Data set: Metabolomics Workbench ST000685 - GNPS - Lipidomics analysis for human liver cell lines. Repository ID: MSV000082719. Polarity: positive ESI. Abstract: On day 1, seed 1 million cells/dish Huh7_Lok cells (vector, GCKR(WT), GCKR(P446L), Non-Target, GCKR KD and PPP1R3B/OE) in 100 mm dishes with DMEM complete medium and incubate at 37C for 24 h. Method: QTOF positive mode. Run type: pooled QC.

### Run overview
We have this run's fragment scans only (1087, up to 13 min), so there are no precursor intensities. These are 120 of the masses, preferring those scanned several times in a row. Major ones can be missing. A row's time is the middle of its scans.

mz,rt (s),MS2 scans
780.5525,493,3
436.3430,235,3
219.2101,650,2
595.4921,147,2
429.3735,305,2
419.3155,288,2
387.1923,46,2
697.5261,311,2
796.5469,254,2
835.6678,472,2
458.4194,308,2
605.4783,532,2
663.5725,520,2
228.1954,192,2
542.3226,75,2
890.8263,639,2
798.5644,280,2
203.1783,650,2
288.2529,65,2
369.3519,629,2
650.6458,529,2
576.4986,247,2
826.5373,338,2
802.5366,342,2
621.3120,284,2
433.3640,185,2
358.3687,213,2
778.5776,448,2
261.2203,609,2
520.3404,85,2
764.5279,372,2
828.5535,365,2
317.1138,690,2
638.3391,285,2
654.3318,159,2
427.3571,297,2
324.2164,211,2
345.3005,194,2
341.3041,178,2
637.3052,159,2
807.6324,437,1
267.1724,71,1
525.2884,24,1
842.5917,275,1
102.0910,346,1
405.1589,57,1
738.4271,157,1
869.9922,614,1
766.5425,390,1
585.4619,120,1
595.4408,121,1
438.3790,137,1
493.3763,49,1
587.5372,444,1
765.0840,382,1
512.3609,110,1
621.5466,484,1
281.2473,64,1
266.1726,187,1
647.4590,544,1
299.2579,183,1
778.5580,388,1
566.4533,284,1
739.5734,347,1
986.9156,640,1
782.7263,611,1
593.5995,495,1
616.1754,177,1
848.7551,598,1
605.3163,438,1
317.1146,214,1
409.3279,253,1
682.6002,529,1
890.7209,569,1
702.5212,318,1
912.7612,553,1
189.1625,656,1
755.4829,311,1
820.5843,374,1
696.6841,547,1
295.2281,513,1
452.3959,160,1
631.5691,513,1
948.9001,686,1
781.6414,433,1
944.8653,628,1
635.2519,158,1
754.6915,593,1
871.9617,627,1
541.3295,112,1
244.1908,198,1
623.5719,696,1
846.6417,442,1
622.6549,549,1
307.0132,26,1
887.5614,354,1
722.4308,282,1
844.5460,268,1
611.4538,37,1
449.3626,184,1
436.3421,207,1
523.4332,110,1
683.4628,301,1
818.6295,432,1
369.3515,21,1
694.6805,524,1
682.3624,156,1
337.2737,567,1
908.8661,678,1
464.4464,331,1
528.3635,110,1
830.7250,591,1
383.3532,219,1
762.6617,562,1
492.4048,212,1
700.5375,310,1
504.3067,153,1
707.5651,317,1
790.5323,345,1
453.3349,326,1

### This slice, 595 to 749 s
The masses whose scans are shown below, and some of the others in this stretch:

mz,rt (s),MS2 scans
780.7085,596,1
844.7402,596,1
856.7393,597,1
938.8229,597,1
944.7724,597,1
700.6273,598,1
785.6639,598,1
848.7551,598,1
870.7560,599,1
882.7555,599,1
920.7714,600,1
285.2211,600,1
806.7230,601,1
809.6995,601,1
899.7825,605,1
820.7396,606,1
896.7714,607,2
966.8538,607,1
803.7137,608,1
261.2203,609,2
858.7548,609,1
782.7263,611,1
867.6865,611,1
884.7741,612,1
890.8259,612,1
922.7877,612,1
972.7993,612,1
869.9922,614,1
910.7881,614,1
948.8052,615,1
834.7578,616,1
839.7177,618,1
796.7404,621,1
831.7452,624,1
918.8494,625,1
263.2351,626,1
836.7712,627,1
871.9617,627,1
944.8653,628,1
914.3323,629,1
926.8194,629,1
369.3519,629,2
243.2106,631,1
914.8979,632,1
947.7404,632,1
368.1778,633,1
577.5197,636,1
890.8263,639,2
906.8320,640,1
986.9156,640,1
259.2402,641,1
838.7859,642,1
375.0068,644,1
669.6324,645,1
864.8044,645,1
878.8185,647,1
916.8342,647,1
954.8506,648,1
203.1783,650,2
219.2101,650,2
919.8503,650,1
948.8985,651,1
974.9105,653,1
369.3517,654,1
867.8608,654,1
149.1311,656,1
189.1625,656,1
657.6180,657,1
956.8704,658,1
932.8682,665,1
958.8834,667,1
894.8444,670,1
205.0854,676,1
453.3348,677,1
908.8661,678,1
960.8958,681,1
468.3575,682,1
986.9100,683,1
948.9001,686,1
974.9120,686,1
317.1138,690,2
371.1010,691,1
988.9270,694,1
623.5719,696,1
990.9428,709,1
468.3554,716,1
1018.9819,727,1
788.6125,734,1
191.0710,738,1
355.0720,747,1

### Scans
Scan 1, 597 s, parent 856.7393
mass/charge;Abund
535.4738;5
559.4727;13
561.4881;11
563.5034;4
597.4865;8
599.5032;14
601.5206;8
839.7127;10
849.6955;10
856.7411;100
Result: The ion is C54H98NO6+. Confidence 1.00.
Peak formulas, by exact mass: m/z 856.7411 precursor | m/z 839.7127 C54H95O6+ (loss of NH3) | m/z 601.5206 C39H69O4+ | m/z 599.5032 C39H67O4+ | m/z 597.4865 C39H65O4+ | m/z 563.5034 C36H67O4+ | m/z 561.4881 C36H65O4+ | m/z 559.4727 C36H63O4+

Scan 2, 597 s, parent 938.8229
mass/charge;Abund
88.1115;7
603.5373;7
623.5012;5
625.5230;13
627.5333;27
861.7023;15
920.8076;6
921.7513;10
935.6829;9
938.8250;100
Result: Tentative composition C60H108NO6+. Confidence 0.76. Class: Glycerolipids.
Peak formulas, by exact mass: m/z 938.8250 precursor | m/z 920.8076 C60H106NO5+ (loss of H2O) | m/z 627.5333 C41H71O4+ | m/z 623.5012 C41H67O4+ | m/z 603.5373 C42H69NO+•

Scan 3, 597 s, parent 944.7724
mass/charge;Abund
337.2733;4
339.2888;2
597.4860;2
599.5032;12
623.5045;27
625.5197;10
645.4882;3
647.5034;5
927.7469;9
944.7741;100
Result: The ion is C61H102NO6+. Confidence 1.00. Class: Glycerolipids.
Peak formulas, by exact mass: m/z 944.7741 precursor | m/z 927.7469 C61H99O6+ (loss of NH3) | m/z 647.5034 C43H67O4+ | m/z 645.4882 C43H65O4+ | m/z 625.5197 C41H69O4+ | m/z 599.5032 C39H67O4+ | m/z 597.4860 C39H65O4+ | m/z 339.2888 C21H39O3+ | m/z 337.2733 C21H37O3+

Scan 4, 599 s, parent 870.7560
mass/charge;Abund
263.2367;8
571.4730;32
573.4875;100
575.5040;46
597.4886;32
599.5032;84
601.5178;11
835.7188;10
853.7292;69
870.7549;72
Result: triacylglycerol; TG 52:5; C55H96O6; [M+NH4]+.
Peak formulas, by exact mass: m/z 870.7549 precursor | m/z 853.7292 C55H97O6+ (loss of NH3) | m/z 835.7188 C55H95O5+ (loss of H2O + NH3) | m/z 601.5178 C39H69O4+ | m/z 599.5032 C39H67O4+ | m/z 597.4886 C39H65O4+ | m/z 575.5040 C37H67O4+ | m/z 573.4875 C37H65O4+ | m/z 571.4730 C37H63O4+ | m/z 263.2367 C18H31O+

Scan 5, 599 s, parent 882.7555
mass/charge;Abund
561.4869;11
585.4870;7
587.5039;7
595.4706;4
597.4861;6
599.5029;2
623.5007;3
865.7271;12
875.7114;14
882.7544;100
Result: triacylglycerol; TG 53:6; C56H96O6; [M+NH4]+.
Peak formulas, by exact mass: m/z 882.7544 precursor | m/z 865.7271 C56H97O6+ (loss of NH3) | m/z 623.5007 C41H67O4+ | m/z 599.5029 C39H67O4+ | m/z 597.4861 C39H65O4+ | m/z 595.4706 C39H63O4+ | m/z 587.5039 C38H67O4+ | m/z 585.4870 C38H65O4+ | m/z 561.4869 C36H65O4+

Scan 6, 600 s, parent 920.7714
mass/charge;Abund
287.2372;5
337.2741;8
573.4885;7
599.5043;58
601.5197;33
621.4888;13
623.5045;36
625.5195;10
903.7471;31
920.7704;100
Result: The ion is C59H102NO6+. Confidence 1.00. Class: Glycerolipids.
Peak formulas, by exact mass: m/z 920.7704 precursor | m/z 903.7471 C59H99O6+ (loss of NH3) | m/z 625.5195 C41H69O4+ | m/z 623.5045 C41H67O4+ | m/z 621.4888 C41H65O4+ | m/z 601.5197 C39H69O4+ | m/z 573.4885 C37H65O4+ | m/z 337.2741 C21H37O3+ | m/z 287.2372 C20H31O+

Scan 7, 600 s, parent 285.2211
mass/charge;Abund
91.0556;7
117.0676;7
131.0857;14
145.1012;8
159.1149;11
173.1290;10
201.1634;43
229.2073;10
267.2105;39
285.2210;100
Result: Tentatively the lipid FA 20:5 (C20H30O2, [M+H-H2O]+). Confidence 0.65.
Peak formulas, by exact mass: m/z 285.2210 precursor | m/z 267.2105 C20H27+ (loss of H2O) | m/z 201.1634 C15H21+ (loss of C5H8O) | m/z 145.1012 C11H13+ (loss of C9H16O) | m/z 131.0857 C10H11+ (loss of C10H18O)

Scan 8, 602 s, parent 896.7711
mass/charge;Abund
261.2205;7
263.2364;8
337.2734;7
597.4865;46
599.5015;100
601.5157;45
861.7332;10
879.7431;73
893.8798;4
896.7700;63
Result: Lipid: TG 54:6 (C57H98O6, [M+NH4]+).
Peak formulas, by exact mass: m/z 896.7700 precursor | m/z 879.7431 C57H99O6+ (loss of NH3) | m/z 861.7332 C57H97O5+ (loss of H2O + NH3) | m/z 601.5157 C39H69O4+ | m/z 599.5015 C39H67O4+ | m/z 597.4865 C39H65O4+ | m/z 337.2734 C21H37O3+ | m/z 263.2364 C18H31O+ | m/z 261.2205 C18H29O+

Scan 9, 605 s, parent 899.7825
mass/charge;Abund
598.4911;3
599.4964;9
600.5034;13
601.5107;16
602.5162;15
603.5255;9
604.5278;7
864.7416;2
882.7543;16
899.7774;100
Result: The ion is C56H103N2O6+. This ion alone may not settle the call. Confidence 0.95.
Peak formulas, by exact mass: m/z 899.7774 precursor | m/z 882.7543 C56H100NO6+ (loss of NH3) | m/z 864.7416 C56H98NO5+ (loss of H2O + NH3) | m/z 604.5278 C38H70NO4+ | m/z 603.5255 C34H71N2O6+ | m/z 602.5162 C38H68NO4+ | m/z 601.5107 C34H69N2O6+ | m/z 599.4964 C34H67N2O6+

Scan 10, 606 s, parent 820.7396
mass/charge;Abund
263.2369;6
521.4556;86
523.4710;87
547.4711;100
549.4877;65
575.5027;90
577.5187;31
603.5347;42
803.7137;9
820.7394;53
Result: [M+NH4]+ of TG 48:2, C51H94O6 (rule-based lipid annotation).
Peak formulas, by exact mass: m/z 820.7394 precursor | m/z 803.7137 C51H95O6+ (loss of NH3) | m/z 603.5347 C39H71O4+ | m/z 577.5187 C37H69O4+ | m/z 575.5027 C37H67O4+ | m/z 549.4877 C35H65O4+ | m/z 547.4711 C35H63O4+ | m/z 523.4710 C33H63O4+ | m/z 521.4556 C33H61O4+ | m/z 263.2369 C18H31O+

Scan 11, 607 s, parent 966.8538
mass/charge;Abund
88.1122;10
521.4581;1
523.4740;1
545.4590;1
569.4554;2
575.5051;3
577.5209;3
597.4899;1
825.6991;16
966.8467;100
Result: Tentative composition C62H112NO6+. Confidence 0.70.
Peak formulas, by exact mass: m/z 966.8467 precursor | m/z 825.6991 C53H93O6+ (loss of C9H19N) | m/z 597.4899 C39H65O4+ | m/z 569.4554 C37H61O4+

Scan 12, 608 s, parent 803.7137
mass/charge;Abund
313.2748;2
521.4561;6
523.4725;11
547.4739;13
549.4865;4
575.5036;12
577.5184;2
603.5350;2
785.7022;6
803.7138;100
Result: Elutes with scan 10, and the two masses fit one molecule, C51H94O6, as [M+NH4]+ there and [M+H]+ here. That would make the ion C51H95O6+.
Peak formulas, by exact mass: m/z 803.7138 precursor | m/z 785.7022 C51H93O5+ (loss of H2O) | m/z 603.5350 C39H71O4+ | m/z 577.5184 C37H69O4+ | m/z 575.5036 C37H67O4+ | m/z 549.4865 C35H65O4+ | m/z 547.4739 C35H63O4+ | m/z 523.4725 C33H63O4+ | m/z 521.4561 C33H61O4+ | m/z 313.2748 C19H37O3+

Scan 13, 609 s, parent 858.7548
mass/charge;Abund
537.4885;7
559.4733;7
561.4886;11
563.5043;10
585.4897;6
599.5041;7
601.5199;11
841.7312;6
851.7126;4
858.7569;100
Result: triacylglycerol; TG 51:4; C54H96O6; [M+NH4]+. Sum composition; the individual chains are not resolved.
Peak formulas, by exact mass: m/z 858.7569 precursor | m/z 841.7312 C54H97O6+ (loss of NH3) | m/z 601.5199 C39H69O4+ | m/z 599.5041 C39H67O4+ | m/z 585.4897 C38H65O4+ | m/z 563.5043 C36H67O4+ | m/z 561.4886 C36H65O4+ | m/z 559.4733 C36H63O4+ | m/z 537.4885 C34H65O4+

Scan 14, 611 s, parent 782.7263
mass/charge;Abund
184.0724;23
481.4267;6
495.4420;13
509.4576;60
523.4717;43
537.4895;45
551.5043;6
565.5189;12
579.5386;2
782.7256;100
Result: Lipid: TG 45:0 (C48H92O6, [M+NH4]+).
Peak formulas, by exact mass: m/z 782.7256 precursor | m/z 565.5189 C36H69O4+ | m/z 551.5043 C35H67O4+ | m/z 537.4895 C34H65O4+ | m/z 523.4717 C33H63O4+ | m/z 509.4576 C32H61O4+ | m/z 495.4420 C31H59O4+ | m/z 481.4267 C30H57O4+

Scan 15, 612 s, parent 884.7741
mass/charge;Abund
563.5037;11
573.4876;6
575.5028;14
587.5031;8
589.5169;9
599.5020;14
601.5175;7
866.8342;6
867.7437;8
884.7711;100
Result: triacylglycerol; TG 53:5; C56H98O6; [M+NH4]+.
Peak formulas, by exact mass: m/z 884.7711 precursor | m/z 867.7437 C56H99O6+ (loss of NH3) | m/z 601.5175 C39H69O4+ | m/z 599.5020 C39H67O4+ | m/z 589.5169 C38H69O4+ | m/z 587.5031 C38H67O4+ | m/z 575.5028 C37H67O4+ | m/z 573.4876 C37H65O4+ | m/z 563.5037 C36H67O4+

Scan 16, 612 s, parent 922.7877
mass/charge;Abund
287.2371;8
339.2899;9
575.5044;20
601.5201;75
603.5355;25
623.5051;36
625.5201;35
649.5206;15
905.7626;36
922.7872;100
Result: The ion is C59H104NO6+. Confidence 1.00. Class: Glycerolipids.
Peak formulas, by exact mass: m/z 922.7872 precursor | m/z 905.7626 C59H101O6+ (loss of NH3) | m/z 649.5206 C43H69O4+ | m/z 625.5201 C41H69O4+ | m/z 623.5051 C41H67O4+ | m/z 339.2899 C21H39O3+ | m/z 287.2371 C20H31O+

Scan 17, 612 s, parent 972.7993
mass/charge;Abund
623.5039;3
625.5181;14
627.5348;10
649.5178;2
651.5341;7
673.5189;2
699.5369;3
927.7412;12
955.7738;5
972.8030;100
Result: Lipid: TG 60:10 (C63H102O6, [M+NH4]+).
Peak formulas, by exact mass: m/z 972.8030 precursor | m/z 955.7738 C63H103O6+ (loss of NH3) | m/z 927.7412 C61H99O6+ (loss of C2H7N) | m/z 699.5369 C47H71O4+ | m/z 673.5189 C45H69O4+ | m/z 651.5341 C43H71O4+ | m/z 649.5178 C43H69O4+ | m/z 627.5348 C41H71O4+ | m/z 625.5181 C41H69O4+ | m/z 623.5039 C41H67O4+

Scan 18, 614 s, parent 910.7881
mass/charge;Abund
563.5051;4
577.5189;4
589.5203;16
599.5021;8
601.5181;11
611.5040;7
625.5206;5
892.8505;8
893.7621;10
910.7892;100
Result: The ion is C58H104NO6+. Confidence 0.99. Class: Glycerolipids.
Peak formulas, by exact mass: m/z 910.7892 precursor | m/z 893.7621 C58H101O6+ (loss of NH3) | m/z 625.5206 C41H69O4+ | m/z 611.5040 C40H67O4+ | m/z 601.5181 C39H69O4+ | m/z 599.5021 C39H67O4+ | m/z 577.5189 C37H69O4+

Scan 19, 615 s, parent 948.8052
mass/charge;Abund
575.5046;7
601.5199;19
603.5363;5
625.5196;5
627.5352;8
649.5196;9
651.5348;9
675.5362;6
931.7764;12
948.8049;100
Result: The ion is C61H106NO6+. Confidence 1.00. Class: Glycerolipids.
Peak formulas, by exact mass: m/z 948.8049 precursor | m/z 931.7764 C61H103O6+ (loss of NH3) | m/z 675.5362 C45H71O4+ | m/z 651.5348 C43H71O4+ | m/z 649.5196 C43H69O4+ | m/z 627.5352 C41H71O4+ | m/z 625.5196 C41H69O4+

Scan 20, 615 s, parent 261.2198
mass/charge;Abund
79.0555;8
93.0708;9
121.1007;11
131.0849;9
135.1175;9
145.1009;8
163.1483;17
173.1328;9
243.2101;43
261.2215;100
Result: The ion is C18H29O+. Confidence 1.00.
Peak formulas, by exact mass: m/z 261.2215 precursor | m/z 243.2101 C18H27+ (loss of H2O) | m/z 173.1328 C13H17+ (loss of C5H12O) | m/z 163.1483 C12H19+ (loss of C6H10O) | m/z 145.1009 C11H13+ (loss of C7H16O) | m/z 135.1175 C10H15+ (loss of C8H14O) | m/z 131.0849 C10H11+ (loss of C8H18O) | m/z 121.1007 C9H13+ (loss of C9H16O)

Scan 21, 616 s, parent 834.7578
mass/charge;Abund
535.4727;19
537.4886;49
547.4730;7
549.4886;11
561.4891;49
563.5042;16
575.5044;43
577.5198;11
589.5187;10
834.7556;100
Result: [M+NH4]+ of TG 49:2, C52H96O6 (rule-based lipid annotation).
Peak formulas, by exact mass: m/z 834.7556 precursor | m/z 589.5187 C38H69O4+ | m/z 577.5198 C37H69O4+ | m/z 575.5044 C37H67O4+ | m/z 563.5042 C36H67O4+ | m/z 561.4891 C36H65O4+ | m/z 549.4886 C35H65O4+ | m/z 547.4730 C35H63O4+ | m/z 537.4886 C34H65O4+ | m/z 535.4727 C34H63O4+

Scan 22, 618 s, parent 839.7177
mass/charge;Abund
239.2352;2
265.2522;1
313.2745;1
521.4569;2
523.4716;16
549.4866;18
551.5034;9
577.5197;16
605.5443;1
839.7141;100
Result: Comes out with scan 21, and the two masses fit one molecule, C52H96O6, as [M+NH4]+ there and [M+Na]+ here. That would make the ion C52H96NaO6+.
Peak formulas, by exact mass: m/z 839.7141 precursor | m/z 605.5443 C37H74NaO4+ | m/z 577.5197 C37H69O4+ | m/z 551.5034 C35H67O4+ | m/z 521.4569 C33H61O4+ | m/z 313.2745 C19H37O3+ | m/z 265.2522 C18H33O+ | m/z 239.2352 C16H31O+

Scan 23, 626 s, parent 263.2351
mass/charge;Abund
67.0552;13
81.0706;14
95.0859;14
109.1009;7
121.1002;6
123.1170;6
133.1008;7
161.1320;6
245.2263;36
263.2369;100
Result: The ion is C18H31O+. Confidence 1.00.
Peak formulas, by exact mass: m/z 263.2369 precursor | m/z 245.2263 C18H29+ (loss of H2O) | m/z 161.1320 C12H17+ (loss of C6H14O) | m/z 133.1008 C10H13+ (loss of C8H18O) | m/z 123.1170 C9H15+ (loss of C9H16O) | m/z 121.1002 C9H13+ (loss of C9H18O) | m/z 109.1009 C8H13+ (loss of C10H18O) | m/z 95.0859 C7H11+ (loss of C11H20O) | m/z 81.0706 C6H9+ (loss of C12H22O)

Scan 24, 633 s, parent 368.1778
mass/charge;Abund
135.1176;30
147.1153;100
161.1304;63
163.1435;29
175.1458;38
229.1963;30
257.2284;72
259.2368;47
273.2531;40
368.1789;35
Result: By mass alone: 163.1435 C7H19N2O2+.

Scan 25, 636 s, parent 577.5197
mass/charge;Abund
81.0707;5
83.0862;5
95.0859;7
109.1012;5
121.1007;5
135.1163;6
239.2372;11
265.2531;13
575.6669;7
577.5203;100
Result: Tentative composition C37H69O4+.
Peak formulas, by exact mass: m/z 577.5203 precursor | m/z 265.2531 C18H33O+ | m/z 239.2372 C16H31O+ | m/z 135.1163 C10H15+ | m/z 121.1007 C9H13+ | m/z 109.1012 C8H13+ | m/z 95.0859 C7H11+ | m/z 83.0862 C6H11+ | m/z 81.0707 C6H9+

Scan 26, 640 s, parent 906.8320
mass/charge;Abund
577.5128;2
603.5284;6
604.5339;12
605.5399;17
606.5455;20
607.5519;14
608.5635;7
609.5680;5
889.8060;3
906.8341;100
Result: Losses from the precursor: NH3 to 889.8060. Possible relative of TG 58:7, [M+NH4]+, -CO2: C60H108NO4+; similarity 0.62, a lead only.

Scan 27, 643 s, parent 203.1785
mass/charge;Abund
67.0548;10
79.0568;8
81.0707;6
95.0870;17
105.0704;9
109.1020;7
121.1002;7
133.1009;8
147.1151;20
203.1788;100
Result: Losses from the precursor: C4H8 to 147.1151. By mass alone: 133.1009 C10H13+, 121.1002 C9H13+, 109.1020 C8H13+, 105.0704 C8H9+, 81.0707 C6H9+, 67.0548 C5H7+.

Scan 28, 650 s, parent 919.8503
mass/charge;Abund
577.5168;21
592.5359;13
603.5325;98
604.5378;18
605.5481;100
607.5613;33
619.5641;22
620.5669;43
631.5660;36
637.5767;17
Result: Tentative composition C58H112NO6+.

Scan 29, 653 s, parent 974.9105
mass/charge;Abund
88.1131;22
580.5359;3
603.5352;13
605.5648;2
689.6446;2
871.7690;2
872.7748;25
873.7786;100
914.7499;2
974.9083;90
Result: Tentative composition C62H120NO6+. This scan alone may not settle the call.

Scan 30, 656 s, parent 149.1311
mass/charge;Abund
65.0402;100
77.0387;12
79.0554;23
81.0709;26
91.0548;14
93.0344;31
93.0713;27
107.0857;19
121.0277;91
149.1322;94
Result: By mass alone: 107.0857 C8H11+, 91.0548 C7H7+, 77.0387 C6H5+.

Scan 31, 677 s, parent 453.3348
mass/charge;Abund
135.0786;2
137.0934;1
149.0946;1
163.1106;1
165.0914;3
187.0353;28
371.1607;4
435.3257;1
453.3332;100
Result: Candidate ion formulas, none certain: C28H46NaO3+, score 0.08.

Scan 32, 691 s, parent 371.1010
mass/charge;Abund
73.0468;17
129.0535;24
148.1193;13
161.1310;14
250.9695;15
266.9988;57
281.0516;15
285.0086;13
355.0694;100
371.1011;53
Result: Unassigned.

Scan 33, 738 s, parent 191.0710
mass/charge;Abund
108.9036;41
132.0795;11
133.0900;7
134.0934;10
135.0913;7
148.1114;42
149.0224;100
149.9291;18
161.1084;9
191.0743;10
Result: Losses from the precursor: C3H6 to 149.0224.

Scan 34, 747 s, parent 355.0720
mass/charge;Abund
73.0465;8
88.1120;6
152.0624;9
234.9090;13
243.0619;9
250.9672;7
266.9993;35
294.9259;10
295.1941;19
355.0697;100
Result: By mass alone: 88.1120 C5H14N+.

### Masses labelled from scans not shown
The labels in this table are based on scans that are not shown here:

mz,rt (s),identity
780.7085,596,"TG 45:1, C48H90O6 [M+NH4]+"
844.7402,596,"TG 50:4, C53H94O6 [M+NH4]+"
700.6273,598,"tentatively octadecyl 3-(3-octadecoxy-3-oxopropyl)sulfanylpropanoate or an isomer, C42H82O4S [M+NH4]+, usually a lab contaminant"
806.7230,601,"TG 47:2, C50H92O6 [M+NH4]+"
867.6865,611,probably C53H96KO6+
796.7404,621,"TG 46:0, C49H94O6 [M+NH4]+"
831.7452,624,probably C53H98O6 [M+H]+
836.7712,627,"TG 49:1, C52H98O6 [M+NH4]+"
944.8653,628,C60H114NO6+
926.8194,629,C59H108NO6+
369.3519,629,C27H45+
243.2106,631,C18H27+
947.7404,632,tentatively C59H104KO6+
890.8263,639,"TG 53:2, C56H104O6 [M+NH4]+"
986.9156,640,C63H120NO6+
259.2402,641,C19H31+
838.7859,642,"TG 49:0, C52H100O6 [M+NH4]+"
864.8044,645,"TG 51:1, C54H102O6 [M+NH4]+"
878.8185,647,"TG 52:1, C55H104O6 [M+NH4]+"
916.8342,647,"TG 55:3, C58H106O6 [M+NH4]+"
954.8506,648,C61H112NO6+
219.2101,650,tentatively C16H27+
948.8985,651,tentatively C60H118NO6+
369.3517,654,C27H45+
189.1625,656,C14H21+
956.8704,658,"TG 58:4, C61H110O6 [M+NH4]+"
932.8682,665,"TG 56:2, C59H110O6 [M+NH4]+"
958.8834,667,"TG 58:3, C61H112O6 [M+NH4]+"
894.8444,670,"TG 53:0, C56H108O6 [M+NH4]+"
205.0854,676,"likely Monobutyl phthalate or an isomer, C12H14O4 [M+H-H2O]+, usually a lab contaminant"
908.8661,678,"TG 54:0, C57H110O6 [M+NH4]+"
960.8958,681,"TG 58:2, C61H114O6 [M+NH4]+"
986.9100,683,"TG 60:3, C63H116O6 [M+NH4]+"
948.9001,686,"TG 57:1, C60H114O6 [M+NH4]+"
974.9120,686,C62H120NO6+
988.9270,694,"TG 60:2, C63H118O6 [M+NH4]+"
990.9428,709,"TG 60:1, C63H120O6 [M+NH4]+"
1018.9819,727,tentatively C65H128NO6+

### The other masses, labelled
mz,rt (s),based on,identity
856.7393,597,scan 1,C54H98NO6+
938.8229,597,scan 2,tentatively C60H108NO6+
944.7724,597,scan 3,C61H102NO6+
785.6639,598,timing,probably [M+Na]+ of the molecule that gives 780.7085 (TG 45:1)
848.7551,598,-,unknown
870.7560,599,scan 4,"TG 52:5, C55H96O6 [M+NH4]+"
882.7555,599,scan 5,"TG 53:6, C56H96O6 [M+NH4]+"
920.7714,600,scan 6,C59H102NO6+
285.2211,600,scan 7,"tentatively FA 20:5, C20H30O2 [M+H-H2O]+"
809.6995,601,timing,probably [M+H-H2O]+ of the molecule that gives 844.7402 (TG 50:4)
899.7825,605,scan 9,probably C56H103N2O6+
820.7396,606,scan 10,"TG 48:2, C51H94O6 [M+NH4]+"
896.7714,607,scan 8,"TG 54:6, C57H98O6 [M+NH4]+"
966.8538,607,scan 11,tentatively C62H112NO6+
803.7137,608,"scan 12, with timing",probably [M+H]+ of the molecule that gives 820.7396 (TG 48:2)
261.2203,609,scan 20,C18H29O+
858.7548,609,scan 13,"TG 51:4, C54H96O6 [M+NH4]+"
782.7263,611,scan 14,"TG 45:0, C48H92O6 [M+NH4]+"
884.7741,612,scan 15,"TG 53:5, C56H98O6 [M+NH4]+"
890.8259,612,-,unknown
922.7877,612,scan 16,C59H104NO6+
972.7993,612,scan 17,"TG 60:10, C63H102O6 [M+NH4]+"
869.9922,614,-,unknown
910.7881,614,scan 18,C58H104NO6+
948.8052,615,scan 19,C61H106NO6+
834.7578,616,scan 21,"TG 49:2, C52H96O6 [M+NH4]+"
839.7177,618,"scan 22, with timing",probably [M+Na]+ of the molecule that gives 834.7578 (TG 49:2)
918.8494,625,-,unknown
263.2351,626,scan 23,C18H31O+
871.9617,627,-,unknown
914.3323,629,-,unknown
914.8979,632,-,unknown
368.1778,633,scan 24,unknown
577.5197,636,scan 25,tentatively C37H69O4+
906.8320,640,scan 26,unknown
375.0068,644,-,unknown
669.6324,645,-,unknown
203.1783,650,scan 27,unknown
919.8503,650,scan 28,perhaps an isotope peak of C58H112NO6+
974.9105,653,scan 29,tentatively C62H120NO6+
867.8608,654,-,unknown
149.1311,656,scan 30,unknown
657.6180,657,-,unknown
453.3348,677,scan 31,unknown
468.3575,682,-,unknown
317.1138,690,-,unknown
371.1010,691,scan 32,unknown
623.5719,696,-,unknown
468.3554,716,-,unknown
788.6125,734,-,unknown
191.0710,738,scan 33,unknown
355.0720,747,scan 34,unknown

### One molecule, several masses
- At 596 s, 2 masses probably come from one molecule, TG 45:1 (C48H90O6): 780.7085 [M+NH4]+ and 785.6639 [M+Na]+.
- At 596 s, 2 masses probably come from one molecule, TG 50:4 (C53H94O6): 844.7402 [M+NH4]+ and 809.6995 [M+H-H2O]+.
- At 606 s, 2 masses probably come from one molecule, TG 48:2 (C51H94O6): 820.7396 [M+NH4]+ and 803.7137 [M+H]+.
- At 616 s, 2 masses probably come from one molecule, TG 49:2 (C52H96O6): 834.7578 [M+NH4]+ and 839.7177 [M+Na]+.